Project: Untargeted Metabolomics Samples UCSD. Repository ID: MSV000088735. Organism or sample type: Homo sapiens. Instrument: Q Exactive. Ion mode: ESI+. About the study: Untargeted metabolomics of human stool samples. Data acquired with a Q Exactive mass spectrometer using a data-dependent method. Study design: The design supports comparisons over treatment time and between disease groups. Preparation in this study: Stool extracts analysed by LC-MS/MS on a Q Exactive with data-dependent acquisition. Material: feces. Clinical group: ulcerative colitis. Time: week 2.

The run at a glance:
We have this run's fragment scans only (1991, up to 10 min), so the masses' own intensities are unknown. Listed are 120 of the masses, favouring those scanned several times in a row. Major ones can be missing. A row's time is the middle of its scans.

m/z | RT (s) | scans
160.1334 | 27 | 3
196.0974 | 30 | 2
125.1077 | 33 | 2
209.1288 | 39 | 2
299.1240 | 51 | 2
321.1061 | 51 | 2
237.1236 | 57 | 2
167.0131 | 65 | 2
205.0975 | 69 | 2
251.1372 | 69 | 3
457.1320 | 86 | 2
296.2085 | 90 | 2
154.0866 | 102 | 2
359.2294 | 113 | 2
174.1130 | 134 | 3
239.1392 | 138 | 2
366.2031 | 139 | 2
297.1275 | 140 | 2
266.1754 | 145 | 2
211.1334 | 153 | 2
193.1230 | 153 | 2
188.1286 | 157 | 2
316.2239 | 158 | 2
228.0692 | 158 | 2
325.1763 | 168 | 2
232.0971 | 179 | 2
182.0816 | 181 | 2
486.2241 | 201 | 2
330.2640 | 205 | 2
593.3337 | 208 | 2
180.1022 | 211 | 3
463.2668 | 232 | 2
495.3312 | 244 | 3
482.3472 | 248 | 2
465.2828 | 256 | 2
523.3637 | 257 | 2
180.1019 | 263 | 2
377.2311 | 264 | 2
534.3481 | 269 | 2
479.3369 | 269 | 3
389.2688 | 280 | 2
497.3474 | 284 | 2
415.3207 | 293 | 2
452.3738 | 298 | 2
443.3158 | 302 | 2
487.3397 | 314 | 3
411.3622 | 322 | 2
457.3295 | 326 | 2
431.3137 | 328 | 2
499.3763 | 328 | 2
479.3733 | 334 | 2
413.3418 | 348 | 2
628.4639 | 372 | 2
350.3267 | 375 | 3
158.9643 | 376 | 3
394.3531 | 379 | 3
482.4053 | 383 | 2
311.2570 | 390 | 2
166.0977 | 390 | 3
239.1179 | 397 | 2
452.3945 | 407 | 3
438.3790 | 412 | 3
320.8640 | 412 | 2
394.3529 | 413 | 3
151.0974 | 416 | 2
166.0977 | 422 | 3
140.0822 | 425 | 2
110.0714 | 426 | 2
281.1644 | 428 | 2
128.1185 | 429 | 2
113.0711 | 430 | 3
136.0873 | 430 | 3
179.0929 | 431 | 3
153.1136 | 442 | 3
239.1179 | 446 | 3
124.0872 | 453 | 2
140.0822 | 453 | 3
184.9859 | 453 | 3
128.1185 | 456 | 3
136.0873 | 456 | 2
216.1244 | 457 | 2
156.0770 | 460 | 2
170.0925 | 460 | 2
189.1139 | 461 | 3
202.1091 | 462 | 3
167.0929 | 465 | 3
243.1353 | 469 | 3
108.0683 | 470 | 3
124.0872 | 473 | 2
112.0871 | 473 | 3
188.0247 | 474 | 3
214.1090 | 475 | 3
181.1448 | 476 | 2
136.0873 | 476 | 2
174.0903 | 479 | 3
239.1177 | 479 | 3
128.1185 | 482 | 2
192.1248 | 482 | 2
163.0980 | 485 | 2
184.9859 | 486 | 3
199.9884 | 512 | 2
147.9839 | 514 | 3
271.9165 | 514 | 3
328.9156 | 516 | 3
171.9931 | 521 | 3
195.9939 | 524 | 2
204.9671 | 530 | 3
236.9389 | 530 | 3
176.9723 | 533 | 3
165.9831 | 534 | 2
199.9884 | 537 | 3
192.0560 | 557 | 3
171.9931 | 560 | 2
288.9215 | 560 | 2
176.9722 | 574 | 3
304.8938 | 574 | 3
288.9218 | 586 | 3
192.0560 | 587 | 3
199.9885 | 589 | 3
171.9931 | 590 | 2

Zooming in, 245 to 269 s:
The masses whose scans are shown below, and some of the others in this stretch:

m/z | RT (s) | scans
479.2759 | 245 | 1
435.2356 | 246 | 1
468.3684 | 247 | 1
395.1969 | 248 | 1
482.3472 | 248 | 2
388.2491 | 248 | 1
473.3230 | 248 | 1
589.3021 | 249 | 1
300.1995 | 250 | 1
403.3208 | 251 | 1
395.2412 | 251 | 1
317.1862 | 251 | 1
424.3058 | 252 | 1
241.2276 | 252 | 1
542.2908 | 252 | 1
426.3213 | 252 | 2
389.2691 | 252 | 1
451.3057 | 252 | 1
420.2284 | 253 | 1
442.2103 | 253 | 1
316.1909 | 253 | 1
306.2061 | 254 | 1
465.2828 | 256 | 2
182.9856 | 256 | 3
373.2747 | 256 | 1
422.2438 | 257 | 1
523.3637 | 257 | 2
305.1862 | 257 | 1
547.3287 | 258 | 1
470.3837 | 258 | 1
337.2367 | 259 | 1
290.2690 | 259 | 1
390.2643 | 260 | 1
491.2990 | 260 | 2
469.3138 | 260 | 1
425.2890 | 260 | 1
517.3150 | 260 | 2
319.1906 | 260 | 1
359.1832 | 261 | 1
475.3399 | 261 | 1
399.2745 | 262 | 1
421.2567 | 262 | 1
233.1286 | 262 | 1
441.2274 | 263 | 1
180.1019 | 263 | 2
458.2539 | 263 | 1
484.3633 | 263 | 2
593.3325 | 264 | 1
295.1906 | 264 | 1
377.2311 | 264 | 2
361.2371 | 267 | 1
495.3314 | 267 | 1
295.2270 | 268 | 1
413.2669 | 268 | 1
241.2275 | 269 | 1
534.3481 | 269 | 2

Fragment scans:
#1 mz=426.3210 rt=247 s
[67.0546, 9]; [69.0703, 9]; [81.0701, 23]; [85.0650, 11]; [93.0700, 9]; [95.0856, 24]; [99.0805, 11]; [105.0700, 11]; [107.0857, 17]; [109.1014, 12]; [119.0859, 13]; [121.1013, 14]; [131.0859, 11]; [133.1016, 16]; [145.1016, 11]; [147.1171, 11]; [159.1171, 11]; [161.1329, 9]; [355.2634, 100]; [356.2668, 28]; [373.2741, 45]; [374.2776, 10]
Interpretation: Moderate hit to cholic acid, CC(CCC(=O)O)C1CCC2C3C(O)CC4CC(O)CCC4(C)C3CC(O)C12C; C24H40O5 as [M+NH4]+. The formula is firmer than the structure.
Peak formulas, by exact mass: 67.0546 = C5H7+; 69.0703 = C5H9+; 81.0701 = C6H9+; 85.0650 = C5H9O+; 93.0700 = C7H9+; 95.0856 = C7H11+; 105.0700 = C8H9+; 107.0857 = C8H11+; 109.1014 = C8H13+; 119.0859 = C9H11+; 121.1013 = C9H13+; 131.0859 = C10H11+; 133.1016 = C10H13+; 145.1016 = C11H13+; 147.1171 = C11H15+; 159.1171 = C12H15+; 161.1329 = C12H17+; 355.2634 = C24H35O2+; 373.2741 = C24H37O3+

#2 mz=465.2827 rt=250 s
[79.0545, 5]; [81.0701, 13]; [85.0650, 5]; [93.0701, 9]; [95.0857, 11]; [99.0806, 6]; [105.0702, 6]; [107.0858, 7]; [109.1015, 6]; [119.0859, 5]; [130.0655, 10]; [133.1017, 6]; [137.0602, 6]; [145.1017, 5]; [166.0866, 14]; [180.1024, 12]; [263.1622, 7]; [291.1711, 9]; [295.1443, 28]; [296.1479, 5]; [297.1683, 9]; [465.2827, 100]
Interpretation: Small ions: 145.1017 C11H13+, 137.0602 C8H9O2+, 133.1017 C10H13+, 130.0655 C9H8N+, 119.0859 C9H11+, 109.1015 C8H13+, 107.0858 C8H11+, 105.0702 C8H9+, 99.0806 C6H11O+, 95.0857 C7H11+, 93.0701 C7H9+, 85.0650 C5H9O+, 81.0701 C6H9+, 79.0545 C6H7+. Possible markers: 130.0655 (indole methylene). No formula scored well. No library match.

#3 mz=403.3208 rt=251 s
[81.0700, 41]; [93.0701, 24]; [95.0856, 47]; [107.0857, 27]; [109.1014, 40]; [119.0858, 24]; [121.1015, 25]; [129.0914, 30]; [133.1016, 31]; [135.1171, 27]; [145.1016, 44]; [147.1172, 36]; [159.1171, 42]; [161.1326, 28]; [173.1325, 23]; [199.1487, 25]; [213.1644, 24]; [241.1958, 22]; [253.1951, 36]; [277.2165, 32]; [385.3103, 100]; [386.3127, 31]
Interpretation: Ion formula C26H43O3+; adduct and structure open. (p = 1.00). Class: Steroids and steroid derivatives.
Peak formulas, by exact mass: 81.0700 = C6H9+; 93.0701 = C7H9+; 95.0856 = C7H11+; 107.0857 = C8H11+; 109.1014 = C8H13+; 119.0858 = C9H11+; 121.1015 = C9H13+; 129.0914 = C7H13O2+; 133.1016 = C10H13+; 135.1171 = C10H15+; 145.1016 = C11H13+; 147.1172 = C11H15+; 159.1171 = C12H15+; 161.1326 = C12H17+; 173.1325 = C13H17+; 199.1487 = C15H19+; 213.1644 = C16H21+; 241.1958 = C18H25+; 277.2165 = C18H29O2+; 385.3103 = C26H41O2+

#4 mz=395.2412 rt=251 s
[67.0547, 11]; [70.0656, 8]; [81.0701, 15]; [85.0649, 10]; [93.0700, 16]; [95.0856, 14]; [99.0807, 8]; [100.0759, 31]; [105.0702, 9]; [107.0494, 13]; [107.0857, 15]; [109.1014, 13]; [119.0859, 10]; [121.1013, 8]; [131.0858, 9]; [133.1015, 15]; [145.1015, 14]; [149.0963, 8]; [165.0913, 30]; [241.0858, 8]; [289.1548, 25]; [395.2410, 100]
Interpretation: Small ions: 149.0963 C10H13O+, 145.1015 C11H13+, 133.1015 C10H13+, 131.0858 C10H11+, 121.1013 C9H13+, 119.0859 C9H11+, 109.1014 C8H13+, 107.0857 C8H11+, 107.0494 C7H7O+, 105.0702 C8H9+, 100.0759 C5H10NO+, 99.0807 C6H11O+, 95.0856 C7H11+, 93.0700 C7H9+, 85.0649 C5H9O+, 81.0701 C6H9+, 70.0656 C4H8N+, 67.0547 C5H7+. Possible markers: 70.0656 (proline immonium). No formula scored well. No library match.

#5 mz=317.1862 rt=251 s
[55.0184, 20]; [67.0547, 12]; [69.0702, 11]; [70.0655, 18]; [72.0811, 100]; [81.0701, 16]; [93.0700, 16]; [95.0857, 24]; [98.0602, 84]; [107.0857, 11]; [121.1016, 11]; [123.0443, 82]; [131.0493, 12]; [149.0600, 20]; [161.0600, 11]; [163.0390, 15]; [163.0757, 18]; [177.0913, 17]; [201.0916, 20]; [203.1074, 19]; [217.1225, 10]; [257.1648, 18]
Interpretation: C18H25N2O3+; most likely C18H24N2O3 as [M+H]+. No structure assigned. (p = 0.81).
Peak formulas, by exact mass: 55.0184 = C3H3O+; 67.0547 = C5H7+; 69.0702 = C5H9+; 70.0655 = C4H8N+; 72.0811 = C4H10N+; 81.0701 = C6H9+; 93.0700 = C7H9+; 95.0857 = C7H11+; 98.0602 = C5H8NO+; 107.0857 = C8H11+; 121.1016 = C9H13+; 123.0443 = C7H7O2+; 131.0493 = C9H7O+; 149.0600 = C9H9O2+; 161.0600 = C10H9O2+; 163.0390 = C9H7O3+; 163.0757 = C10H11O2+; 177.0913 = C11H13O2+; 201.0916 = C13H13O2+; 203.1074 = C13H15O2+; 217.1225 = C14H17O2+; 257.1648 = C16H21N2O+

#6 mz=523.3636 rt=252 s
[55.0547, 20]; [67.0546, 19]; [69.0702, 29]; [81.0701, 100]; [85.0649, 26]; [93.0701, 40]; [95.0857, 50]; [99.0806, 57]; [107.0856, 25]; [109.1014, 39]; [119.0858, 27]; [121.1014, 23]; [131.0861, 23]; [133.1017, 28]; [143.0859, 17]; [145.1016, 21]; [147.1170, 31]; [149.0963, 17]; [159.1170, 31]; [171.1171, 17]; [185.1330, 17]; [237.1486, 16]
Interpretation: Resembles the [M+H]+ spectrum of 2alpha,3beta,12alpha,21,24(R),25-Hexahydroxylanost-8-ene (CC(C)(O)C(O)CCC(CO)C1CCC2(C)C3=C(CC(O)C12C)C1(C)CC(O)C(O)C(C)(C)C1CC3, m/z 509.3837); the precursor differs by +O -H2. That gives C30H50O7 ([M+H]+). The scaffold is a hypothesis.
Peak formulas, by exact mass: 55.0547 = C4H7+; 67.0546 = C5H7+; 69.0702 = C5H9+; 81.0701 = C6H9+; 85.0649 = C5H9O+; 93.0701 = C7H9+; 95.0857 = C7H11+; 107.0856 = C8H11+; 109.1014 = C8H13+; 119.0858 = C9H11+; 121.1014 = C9H13+; 131.0861 = C10H11+; 133.1017 = C10H13+; 143.0859 = C11H11+; 145.1016 = C11H13+; 147.1170 = C11H15+; 149.0963 = C10H13O+; 159.1170 = C12H15+; 171.1171 = C13H15+; 185.1330 = C14H17+

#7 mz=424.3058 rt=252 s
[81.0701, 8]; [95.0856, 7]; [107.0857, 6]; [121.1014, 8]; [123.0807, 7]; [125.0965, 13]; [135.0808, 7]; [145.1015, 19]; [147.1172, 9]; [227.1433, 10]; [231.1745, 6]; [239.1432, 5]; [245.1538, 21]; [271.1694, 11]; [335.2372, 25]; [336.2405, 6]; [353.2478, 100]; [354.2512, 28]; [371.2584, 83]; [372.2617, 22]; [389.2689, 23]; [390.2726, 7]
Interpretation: [M+NH4]+ of C24H38O5; probably CC(CCC(=O)O)C1CCC2C3C(=O)C(O)C4CC(O)CCC4(C)C3CCC12C or a near isomer. (p = 0.71). Class: Steroids and steroid derivatives.
Possible structures for C24H38O5 [M+NH4]+ (probability): CC(CCC(=O)O)C1CCC2C3C(=O)C(O)C4CC(O)CCC4(C)C3CCC12C: 0.14; something else: 0.86
Peak formulas, by exact mass: 81.0701 = C6H9+; 95.0856 = C7H11+; 107.0857 = C8H11+; 121.1014 = C9H13+; 123.0807 = C8H11O+; 125.0965 = C8H13O+; 135.0808 = C9H11O+; 145.1015 = C11H13+; 147.1172 = C11H15+; 227.1433 = C16H19O+; 231.1745 = C16H23O+; 335.2372 = C24H31O+; 353.2478 = C24H33O2+; 371.2584 = C24H35O3+; 389.2689 = C24H37O4+

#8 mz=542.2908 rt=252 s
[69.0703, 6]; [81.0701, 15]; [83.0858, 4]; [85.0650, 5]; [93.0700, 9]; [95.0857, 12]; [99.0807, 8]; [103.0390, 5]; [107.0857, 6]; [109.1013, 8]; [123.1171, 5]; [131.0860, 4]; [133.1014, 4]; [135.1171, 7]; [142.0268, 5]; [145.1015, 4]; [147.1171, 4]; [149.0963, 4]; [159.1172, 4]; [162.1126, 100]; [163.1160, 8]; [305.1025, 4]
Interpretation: Formula candidates: C34H40NO5+, score 0.65; C26H44N3O7S+, score 0.10. Under C34H40NO5+: peaks explained: 162.1126 C7H16NO3+, 159.1172 C12H15+, 149.0963 C10H13O+, 135.1171 C10H15+, 131.0860 C10H11+, 123.1171 C9H15+, 109.1013 C8H13+, 107.0857 C8H11+, 103.0390 C4H7O3+, 99.0807 C6H11O+, 95.0857 C7H11+, 93.0700 C7H9+, 85.0650 C5H9O+, 83.0858 C6H11+, 81.0701 C6H9+, 69.0703 C5H9+. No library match.

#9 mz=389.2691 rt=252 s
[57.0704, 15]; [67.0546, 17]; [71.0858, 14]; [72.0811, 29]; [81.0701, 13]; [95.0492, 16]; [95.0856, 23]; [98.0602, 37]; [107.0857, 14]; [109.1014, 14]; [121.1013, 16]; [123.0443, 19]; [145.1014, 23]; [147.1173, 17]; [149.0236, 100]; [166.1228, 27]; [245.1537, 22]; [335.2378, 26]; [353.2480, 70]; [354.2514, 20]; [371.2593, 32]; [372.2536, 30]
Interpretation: Elutes with scan 7, and together they fit one molecule, C24H38O5, as [M+NH4]+ there and [M+H-H2O]+ here. That would make the ion C24H37O4+.
Possible structures for C24H36O4 [M+H]+ (probability): 3,12-Diketocholanic acid, CC(CCC(=O)O)C1CCC2C3CCC4CC(=O)CCC4(C)C3CC(=O)C12C: 0.17; CC1(O)CCC2(C)C(CCC3C2CCC2(C)C(C4=COC(=O)C4)CCC32O)C1: 0.07; 3beta-Hydroxy-11-oxo-5beta-chol-8-en-24-oic Acid, CC(CCC(=O)O)C1CCC2C3=C(C(=O)CC21C)C1(C)CCC(O)CC1CC3: 0.06; C=C1C=C(C2C(O)CC3(O)C4CCC5CC(O)CCC5(C)C4CCC23C)CO1: 0.05; C=C1C=C(C2CCC3(O)C4CCC5CC(O)CCC5(C)C4CC(O)C23C)CO1: 0.03; something else: 0.62
Peak formulas, by exact mass: 57.0704 = C4H9+; 67.0546 = C5H7+; 71.0858 = C5H11+; 81.0701 = C6H9+; 95.0492 = C6H7O+; 95.0856 = C7H11+; 107.0857 = C8H11+; 109.1014 = C8H13+; 121.1013 = C9H13+; 123.0443 = C7H7O2+; 145.1014 = C11H13+; 147.1173 = C11H15+; 149.0236 = C8H5O3+; 245.1537 = C16H21O2+; 335.2378 = C24H31O+; 353.2480 = C24H33O2+; 371.2593 = C24H35O3+

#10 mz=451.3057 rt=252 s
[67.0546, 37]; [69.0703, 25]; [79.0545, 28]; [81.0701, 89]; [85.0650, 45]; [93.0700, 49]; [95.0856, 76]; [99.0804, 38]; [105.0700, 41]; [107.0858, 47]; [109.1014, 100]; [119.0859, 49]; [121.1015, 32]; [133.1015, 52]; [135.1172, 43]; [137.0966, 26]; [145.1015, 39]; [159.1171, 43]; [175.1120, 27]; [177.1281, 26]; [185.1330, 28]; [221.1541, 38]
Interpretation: Ion formula C26H43O6+; adduct and structure open. (p = 0.95).
Peak formulas, by exact mass: 67.0546 = C5H7+; 69.0703 = C5H9+; 79.0545 = C6H7+; 81.0701 = C6H9+; 85.0650 = C5H9O+; 93.0700 = C7H9+; 95.0856 = C7H11+; 99.0804 = C6H11O+; 105.0700 = C8H9+; 107.0858 = C8H11+; 109.1014 = C8H13+; 119.0859 = C9H11+; 121.1015 = C9H13+; 133.1015 = C10H13+; 135.1172 = C10H15+; 137.0966 = C9H13O+; 145.1015 = C11H13+; 159.1171 = C12H15+; 175.1120 = C12H15O+; 177.1281 = C12H17O+; 185.1330 = C14H17+; 221.1541 = C14H21O2+

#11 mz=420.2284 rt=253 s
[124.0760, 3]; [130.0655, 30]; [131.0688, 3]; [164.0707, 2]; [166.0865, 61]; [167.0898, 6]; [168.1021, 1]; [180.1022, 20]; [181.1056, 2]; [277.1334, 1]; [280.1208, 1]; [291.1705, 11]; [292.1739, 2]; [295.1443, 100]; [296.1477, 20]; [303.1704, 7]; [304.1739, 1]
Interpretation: Tentative composition C25H30N3O3+. (p = 0.61).
Peak formulas, by exact mass: 130.0655 = C9H8N+; 166.0865 = C9H12NO2+; 180.1022 = C10H14NO2+; 291.1705 = C16H23N2O3+; 295.1443 = C18H19N2O2+; 303.1704 = C17H23N2O3+

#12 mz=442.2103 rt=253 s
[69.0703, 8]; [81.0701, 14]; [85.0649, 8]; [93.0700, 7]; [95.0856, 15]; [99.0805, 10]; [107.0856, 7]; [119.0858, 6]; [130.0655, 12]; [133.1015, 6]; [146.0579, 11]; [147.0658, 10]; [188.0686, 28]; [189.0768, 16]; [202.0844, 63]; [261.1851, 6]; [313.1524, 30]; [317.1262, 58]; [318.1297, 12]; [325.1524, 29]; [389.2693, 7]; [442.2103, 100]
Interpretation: C25H29N3NaO3+; most likely C25H29N3O3 as [M+Na]+. No structure assigned. (p = 0.74).
Peak formulas, by exact mass: 69.0703 = C5H9+; 81.0701 = C6H9+; 85.0649 = C5H9O+; 93.0700 = C7H9+; 95.0856 = C7H11+; 99.0805 = C6H11O+; 107.0856 = C8H11+; 119.0858 = C9H11+; 130.0655 = C9H8N+; 133.1015 = C10H13+; 146.0579 = C7H9NNaO+; 188.0686 = C9H11NNaO2+; 189.0768 = C9H12NNaO2+•; 202.0844 = C10H13NNaO2+; 261.1851 = C17H25O2+; 313.1524 = C16H22N2NaO3+; 317.1262 = C18H18N2NaO2+; 325.1524 = C17H22N2NaO3+; 442.2103 = C25H29N3NaO3+ (precursor)

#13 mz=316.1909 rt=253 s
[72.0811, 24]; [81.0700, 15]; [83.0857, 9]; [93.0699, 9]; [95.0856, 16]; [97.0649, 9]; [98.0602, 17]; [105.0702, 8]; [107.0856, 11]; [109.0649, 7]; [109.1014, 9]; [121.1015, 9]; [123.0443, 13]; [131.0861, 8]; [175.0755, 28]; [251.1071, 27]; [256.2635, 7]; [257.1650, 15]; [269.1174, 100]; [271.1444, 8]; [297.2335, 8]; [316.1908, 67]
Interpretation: Ion formula C19H26NO3+; adduct and structure open. A better scan would help confirm this.

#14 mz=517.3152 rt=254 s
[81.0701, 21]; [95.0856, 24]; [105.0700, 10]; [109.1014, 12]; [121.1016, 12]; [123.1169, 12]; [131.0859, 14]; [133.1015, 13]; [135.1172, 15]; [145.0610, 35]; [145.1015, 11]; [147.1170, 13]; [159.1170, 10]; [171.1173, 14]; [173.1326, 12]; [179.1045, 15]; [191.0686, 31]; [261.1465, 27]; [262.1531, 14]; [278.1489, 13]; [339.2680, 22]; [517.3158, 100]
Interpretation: Small ions: 173.1326 C13H17+, 171.1173 C13H15+, 159.1170 C12H15+, 147.1170 C11H15+, 145.1015 C11H13+, 145.0610 C5H9N2O3+, 135.1172 C10H15+, 133.1015 C10H13+, 131.0859 C10H11+, 123.1169 C9H15+, 121.1016 C9H13+, 109.1014 C8H13+, 105.0700 C8H9+, 95.0856 C7H11+, 81.0701 C6H9+. No formula scored well. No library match.

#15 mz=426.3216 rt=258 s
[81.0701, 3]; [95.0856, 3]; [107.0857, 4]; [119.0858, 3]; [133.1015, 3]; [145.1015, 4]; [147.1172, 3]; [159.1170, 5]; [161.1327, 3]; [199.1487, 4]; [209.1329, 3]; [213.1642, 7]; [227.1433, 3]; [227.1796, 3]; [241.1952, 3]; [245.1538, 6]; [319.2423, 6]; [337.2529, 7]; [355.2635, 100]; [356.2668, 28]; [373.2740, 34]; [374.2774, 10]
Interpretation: Level 2: cholic acid | C24H40O5 | [M+NH4]+ | CC(CCC(=O)O)C1CCC2C3C(O)CC4CC(O)CCC4(C)C3CC(O)C12C No standard was run, so an isomer is possible.
Peak formulas, by exact mass: 81.0701 = C6H9+; 95.0856 = C7H11+; 107.0857 = C8H11+; 119.0858 = C9H11+; 133.1015 = C10H13+; 145.1015 = C11H13+; 147.1172 = C11H15+; 159.1170 = C12H15+; 161.1327 = C12H17+; 199.1487 = C15H19+; 209.1329 = C16H17+; 213.1642 = C16H21+; 227.1433 = C16H19O+; 227.1796 = C17H23+; 337.2529 = C24H33O+; 355.2635 = C24H35O2+; 373.2740 = C24H37O3+

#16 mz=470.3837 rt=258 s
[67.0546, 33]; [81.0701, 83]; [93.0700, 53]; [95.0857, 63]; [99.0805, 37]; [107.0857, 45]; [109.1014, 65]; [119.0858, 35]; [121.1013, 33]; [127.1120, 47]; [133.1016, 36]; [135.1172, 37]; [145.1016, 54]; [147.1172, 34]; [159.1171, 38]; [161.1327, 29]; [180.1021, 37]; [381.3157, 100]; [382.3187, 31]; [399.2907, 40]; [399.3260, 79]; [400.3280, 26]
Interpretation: Ion formula C27H52NO5+; adduct and structure open. (p = 0.97).
Peak formulas, by exact mass: 67.0546 = C5H7+; 81.0701 = C6H9+; 93.0700 = C7H9+; 95.0857 = C7H11+; 99.0805 = C6H11O+; 107.0857 = C8H11+; 109.1014 = C8H13+; 119.0858 = C9H11+; 121.1013 = C9H13+; 127.1120 = C8H15O+; 133.1016 = C10H13+; 135.1172 = C10H15+; 145.1016 = C11H13+; 147.1172 = C11H15+; 159.1171 = C12H15+; 161.1327 = C12H17+; 180.1021 = C10H14NO2+; 381.3157 = C27H41O+; 399.3260 = C27H43O2+

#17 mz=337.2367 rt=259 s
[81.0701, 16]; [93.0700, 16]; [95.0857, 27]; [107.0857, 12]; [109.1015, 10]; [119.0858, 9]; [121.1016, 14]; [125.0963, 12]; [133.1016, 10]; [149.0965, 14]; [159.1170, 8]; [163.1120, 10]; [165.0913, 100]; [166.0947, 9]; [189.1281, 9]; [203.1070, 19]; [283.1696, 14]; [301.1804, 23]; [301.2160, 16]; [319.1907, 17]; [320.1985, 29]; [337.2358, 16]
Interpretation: C20H33O4+; most likely C20H32O4 as [M+H]+. No structure assigned. (p = 0.90).
Peak formulas, by exact mass: 81.0701 = C6H9+; 93.0700 = C7H9+; 95.0857 = C7H11+; 107.0857 = C8H11+; 109.1015 = C8H13+; 119.0858 = C9H11+; 121.1016 = C9H13+; 125.0963 = C8H13O+; 133.1016 = C10H13+; 149.0965 = C10H13O+; 159.1170 = C12H15+; 163.1120 = C11H15O+; 165.0913 = C10H13O2+; 189.1281 = C13H17O+; 301.2160 = C20H29O2+; 337.2358 = C20H33O4+ (precursor)

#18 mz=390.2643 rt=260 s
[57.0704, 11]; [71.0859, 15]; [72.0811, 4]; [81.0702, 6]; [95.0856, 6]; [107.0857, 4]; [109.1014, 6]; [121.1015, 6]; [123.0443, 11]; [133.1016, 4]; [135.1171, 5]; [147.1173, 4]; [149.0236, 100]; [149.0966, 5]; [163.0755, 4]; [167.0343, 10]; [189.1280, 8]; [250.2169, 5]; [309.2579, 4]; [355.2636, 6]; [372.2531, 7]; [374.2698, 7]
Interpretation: Ion formula C23H36NO4+; adduct and structure open. (p = 0.93).
Peak formulas, by exact mass: 57.0704 = C4H9+; 71.0859 = C5H11+; 81.0702 = C6H9+; 95.0856 = C7H11+; 109.1014 = C8H13+; 121.1015 = C9H13+; 123.0443 = C7H7O2+; 135.1171 = C10H15+; 147.1173 = C11H15+; 149.0236 = C8H5O3+; 149.0966 = C10H13O+; 163.0755 = C10H11O2+; 167.0343 = C8H7O4+; 189.1280 = C13H17O+; 250.2169 = C16H28NO+; 372.2531 = C23H34NO3+

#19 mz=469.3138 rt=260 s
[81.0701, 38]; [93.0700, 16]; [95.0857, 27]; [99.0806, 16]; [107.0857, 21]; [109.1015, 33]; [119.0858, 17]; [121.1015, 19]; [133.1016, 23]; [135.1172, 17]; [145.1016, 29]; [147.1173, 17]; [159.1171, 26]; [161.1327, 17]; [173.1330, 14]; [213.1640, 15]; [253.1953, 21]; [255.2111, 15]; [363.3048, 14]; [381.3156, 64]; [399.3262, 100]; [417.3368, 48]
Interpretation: Small ions: 173.1330 C13H17+, 161.1327 C12H17+, 159.1171 C12H15+, 147.1173 C11H15+, 145.1016 C11H13+, 135.1172 C10H15+, 133.1016 C10H13+, 121.1015 C9H13+, 119.0858 C9H11+, 109.1015 C8H13+, 107.0857 C8H11+, 99.0806 C6H11O+, 95.0857 C7H11+, 93.0700 C7H9+, 81.0701 C6H9+. No formula scored well. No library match.

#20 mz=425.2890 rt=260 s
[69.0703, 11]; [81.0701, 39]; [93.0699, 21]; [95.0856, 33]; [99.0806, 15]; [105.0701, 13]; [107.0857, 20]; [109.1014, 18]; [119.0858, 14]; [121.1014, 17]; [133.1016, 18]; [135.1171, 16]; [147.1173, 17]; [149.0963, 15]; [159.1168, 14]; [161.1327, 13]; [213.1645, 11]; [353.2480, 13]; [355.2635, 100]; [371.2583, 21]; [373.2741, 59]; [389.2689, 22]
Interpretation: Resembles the [M+H-H2O]+ spectrum of cholic acid (CC(CCC(=O)O)C1CCC2C3C(O)CC4CC(O)CCC4(C)C3CC(O)C12C, m/z 391.2843); the precursor differs by +H2O2. Ion formula C24H41O6+. Treat the relationship as a lead only.
Peak formulas, by exact mass: 69.0703 = C5H9+; 81.0701 = C6H9+; 93.0699 = C7H9+; 95.0856 = C7H11+; 105.0701 = C8H9+; 107.0857 = C8H11+; 109.1014 = C8H13+; 119.0858 = C9H11+; 121.1014 = C9H13+; 133.1016 = C10H13+; 135.1171 = C10H15+; 147.1173 = C11H15+; 159.1168 = C12H15+; 161.1327 = C12H17+; 213.1645 = C16H21+; 371.2583 = C24H35O3+; 389.2689 = C24H37O4+

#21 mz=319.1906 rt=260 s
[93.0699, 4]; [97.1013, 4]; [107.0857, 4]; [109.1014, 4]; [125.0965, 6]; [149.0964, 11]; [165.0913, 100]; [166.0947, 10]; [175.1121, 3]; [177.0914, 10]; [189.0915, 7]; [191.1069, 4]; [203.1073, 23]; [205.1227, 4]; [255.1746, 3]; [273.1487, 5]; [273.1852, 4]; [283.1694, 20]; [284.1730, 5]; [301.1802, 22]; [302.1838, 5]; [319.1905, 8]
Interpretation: Ion formula C19H27O4+; adduct and structure open. (p = 1.00).
Peak formulas, by exact mass: 93.0699 = C7H9+; 97.1013 = C7H13+; 109.1014 = C8H13+; 125.0965 = C8H13O+; 149.0964 = C10H13O+; 165.0913 = C10H13O2+; 177.0914 = C11H13O2+; 189.0915 = C12H13O2+; 203.1073 = C13H15O2+; 273.1487 = C17H21O3+; 283.1694 = C19H23O2+; 301.1802 = C19H25O3+; 319.1905 = C19H27O4+ (precursor)

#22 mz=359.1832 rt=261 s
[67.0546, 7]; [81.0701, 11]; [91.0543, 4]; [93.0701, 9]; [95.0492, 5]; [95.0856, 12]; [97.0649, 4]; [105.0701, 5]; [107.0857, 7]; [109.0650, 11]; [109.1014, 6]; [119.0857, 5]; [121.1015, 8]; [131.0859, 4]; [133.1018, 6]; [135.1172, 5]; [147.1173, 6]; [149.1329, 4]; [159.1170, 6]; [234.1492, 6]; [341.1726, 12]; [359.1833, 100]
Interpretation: Tentative composition C19H28NaO5+. (p = 0.63).
Peak formulas, by exact mass: 67.0546 = C5H7+; 81.0701 = C6H9+; 91.0543 = C7H7+; 93.0701 = C7H9+; 95.0492 = C6H7O+; 95.0856 = C7H11+; 97.0649 = C6H9O+; 105.0701 = C8H9+; 107.0857 = C8H11+; 109.0650 = C7H9O+; 109.1014 = C8H13+; 119.0857 = C9H11+; 121.1015 = C9H13+; 131.0859 = C10H11+; 133.1018 = C10H13+; 135.1172 = C10H15+; 147.1173 = C11H15+; 149.1329 = C11H17+; 159.1170 = C12H15+; 341.1726 = C19H26NaO4+; 359.1833 = C19H28NaO5+ (precursor)

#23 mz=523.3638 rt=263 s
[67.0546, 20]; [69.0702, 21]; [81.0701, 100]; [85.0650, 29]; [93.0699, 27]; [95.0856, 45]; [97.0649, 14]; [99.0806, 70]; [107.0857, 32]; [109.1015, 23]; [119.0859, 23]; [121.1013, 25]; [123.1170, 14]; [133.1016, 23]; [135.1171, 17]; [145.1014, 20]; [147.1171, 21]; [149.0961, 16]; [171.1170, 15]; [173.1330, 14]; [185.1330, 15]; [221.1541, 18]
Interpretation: Level 3: related to the [M+H]+ ion of 2alpha,3beta,12alpha,21,24(R),25-Hexahydroxylanost-8-ene, CC(C)(O)C(O)CCC(CO)C1CCC2(C)C3=C(CC(O)C12C)C1(C)CC(O)C(O)C(C)(C)C1CC3, with +O -H2 (+13.9793 Da). Likely C30H50O7, observed as [M+H]+. Reads as CH2 oxidized to a carbonyl. The link is tentative.
Peak formulas, by exact mass: 67.0546 = C5H7+; 69.0702 = C5H9+; 81.0701 = C6H9+; 85.0650 = C5H9O+; 93.0699 = C7H9+; 95.0856 = C7H11+; 97.0649 = C6H9O+; 107.0857 = C8H11+; 109.1015 = C8H13+; 119.0859 = C9H11+; 121.1013 = C9H13+; 123.1170 = C9H15+; 133.1016 = C10H13+; 135.1171 = C10H15+; 145.1014 = C11H13+; 147.1171 = C11H15+; 149.0961 = C10H13O+; 171.1170 = C13H15+; 173.1330 = C13H17+; 185.1330 = C14H17+

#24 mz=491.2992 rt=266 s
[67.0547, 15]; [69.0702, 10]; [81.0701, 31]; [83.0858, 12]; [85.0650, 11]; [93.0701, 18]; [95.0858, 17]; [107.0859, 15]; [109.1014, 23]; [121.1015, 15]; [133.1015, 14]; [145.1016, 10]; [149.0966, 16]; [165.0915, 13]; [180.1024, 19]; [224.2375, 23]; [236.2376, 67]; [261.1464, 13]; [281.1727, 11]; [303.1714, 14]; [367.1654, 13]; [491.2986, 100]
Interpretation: Small ions: 165.0915 C10H13O2+, 149.0966 C10H13O+, 145.1016 C11H13+, 133.1015 C10H13+, 121.1015 C9H13+, 109.1014 C8H13+, 107.0859 C8H11+, 95.0858 C7H11+, 93.0701 C7H9+, 85.0650 C5H9O+, 83.0858 C6H11+, 81.0701 C6H9+, 69.0702 C5H9+, 67.0547 C5H7+. No formula scored well. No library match.

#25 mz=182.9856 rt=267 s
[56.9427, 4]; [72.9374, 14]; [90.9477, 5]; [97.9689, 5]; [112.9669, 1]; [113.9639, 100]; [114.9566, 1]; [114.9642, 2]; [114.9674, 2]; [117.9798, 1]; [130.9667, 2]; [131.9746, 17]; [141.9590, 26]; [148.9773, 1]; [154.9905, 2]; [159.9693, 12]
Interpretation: Likely inorganic or metal-containing ion. (p = 0.80)

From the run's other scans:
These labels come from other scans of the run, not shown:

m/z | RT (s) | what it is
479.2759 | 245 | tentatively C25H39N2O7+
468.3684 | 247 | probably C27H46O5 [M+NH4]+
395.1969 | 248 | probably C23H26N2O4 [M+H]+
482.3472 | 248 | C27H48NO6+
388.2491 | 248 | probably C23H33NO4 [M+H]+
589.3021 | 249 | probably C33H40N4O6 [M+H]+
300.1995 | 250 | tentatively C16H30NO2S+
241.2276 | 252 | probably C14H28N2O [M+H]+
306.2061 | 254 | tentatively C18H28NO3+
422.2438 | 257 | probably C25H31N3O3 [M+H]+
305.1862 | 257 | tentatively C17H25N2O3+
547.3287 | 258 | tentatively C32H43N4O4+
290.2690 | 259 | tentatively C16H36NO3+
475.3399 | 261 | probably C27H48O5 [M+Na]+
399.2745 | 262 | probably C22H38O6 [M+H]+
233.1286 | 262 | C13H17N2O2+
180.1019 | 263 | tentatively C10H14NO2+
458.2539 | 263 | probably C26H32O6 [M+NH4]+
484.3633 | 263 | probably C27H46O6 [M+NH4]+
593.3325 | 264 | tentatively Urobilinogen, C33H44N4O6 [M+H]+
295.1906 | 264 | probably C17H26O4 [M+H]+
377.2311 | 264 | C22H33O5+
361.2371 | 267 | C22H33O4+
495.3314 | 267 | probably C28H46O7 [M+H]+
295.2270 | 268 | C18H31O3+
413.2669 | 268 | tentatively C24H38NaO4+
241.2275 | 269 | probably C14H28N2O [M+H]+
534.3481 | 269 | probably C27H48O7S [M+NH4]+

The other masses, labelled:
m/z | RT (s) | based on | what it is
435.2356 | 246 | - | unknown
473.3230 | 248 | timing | probably [M+Na]+ of the molecule that gives 468.3684 (C27H46O5)
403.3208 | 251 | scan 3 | C26H43O3+
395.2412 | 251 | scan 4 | unknown
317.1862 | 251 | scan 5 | probably C18H24N2O3 [M+H]+
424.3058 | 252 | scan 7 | likely CC(CCC(=O)O)C1CCC2C3C(=O)C(O)C4CC(O)CCC4(C)C3CCC12C or an isomer, C24H38O5 [M+NH4]+
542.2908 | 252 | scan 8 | unknown
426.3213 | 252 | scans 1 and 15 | putatively cholic acid, C24H40O5 [M+NH4]+
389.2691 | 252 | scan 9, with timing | probably [M+H-H2O]+ of the molecule that gives 424.3058 (C24H38O5)
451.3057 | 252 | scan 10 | C26H43O6+
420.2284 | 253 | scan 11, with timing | probably [M+H]+ of the molecule that gives 442.2103 (C25H29N3O3)
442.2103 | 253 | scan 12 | probably C25H29N3O3 [M+Na]+
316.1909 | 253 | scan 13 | probably C19H26NO3+
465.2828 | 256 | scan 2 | unknown
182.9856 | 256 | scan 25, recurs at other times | probably an inorganic or metal-containing ion (perhaps background, or a peak's tail)
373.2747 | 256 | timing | probably [M+H-2H2O]+ of the molecule that gives 426.3213 (putatively cholic acid)
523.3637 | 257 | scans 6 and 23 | probably C30H50O7 [M+H]+
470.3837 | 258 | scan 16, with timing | probably [M+NH4]+ of the molecule that gives 475.3399 (C27H48O5)
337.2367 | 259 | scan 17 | probably C20H32O4 [M+H]+
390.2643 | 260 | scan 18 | C23H36NO4+
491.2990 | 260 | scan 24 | unknown
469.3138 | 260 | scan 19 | unknown
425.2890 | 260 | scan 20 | C24H41O6+
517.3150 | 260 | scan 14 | unknown
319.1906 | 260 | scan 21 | C19H27O4+
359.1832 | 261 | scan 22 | tentatively C19H28NaO5+
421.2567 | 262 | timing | probably [M+Na]+ of the molecule that gives 399.2745 (C22H38O6)
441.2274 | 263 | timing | probably [M+H]+ of the molecule that gives 458.2539 (C26H32O6)

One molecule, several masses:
- At 247 s, 2 masses probably come from one molecule, C27H46O5: 468.3684 [M+NH4]+ and 473.3230 [M+Na]+.
- At 252 s, 2 masses probably come from one molecule, likely CC(CCC(=O)O)C1CCC2C3C(=O)C(O)C4CC(O)CCC4(C)C3CCC12C or an isomer (C24H38O5): 424.3058 [M+NH4]+ and 389.2691 [M+H-H2O]+.
- At 252 s, 2 masses probably come from one molecule, putatively cholic acid (C24H40O5): 426.3213 [M+NH4]+ and 373.2747 [M+H-2H2O]+.
- At 253 s, 2 masses probably come from one molecule, C25H29N3O3: 442.2103 [M+Na]+ and 420.2284 [M+H]+.
- At 261 s, 2 masses probably come from one molecule, C27H48O5: 475.3399 [M+Na]+ and 470.3837 [M+NH4]+.
- At 262 s, 2 masses probably come from one molecule, C22H38O6: 399.2745 [M+H]+ and 421.2567 [M+Na]+.
- At 263 s, 2 masses probably come from one molecule, C26H32O6: 458.2539 [M+NH4]+ and 441.2274 [M+H]+.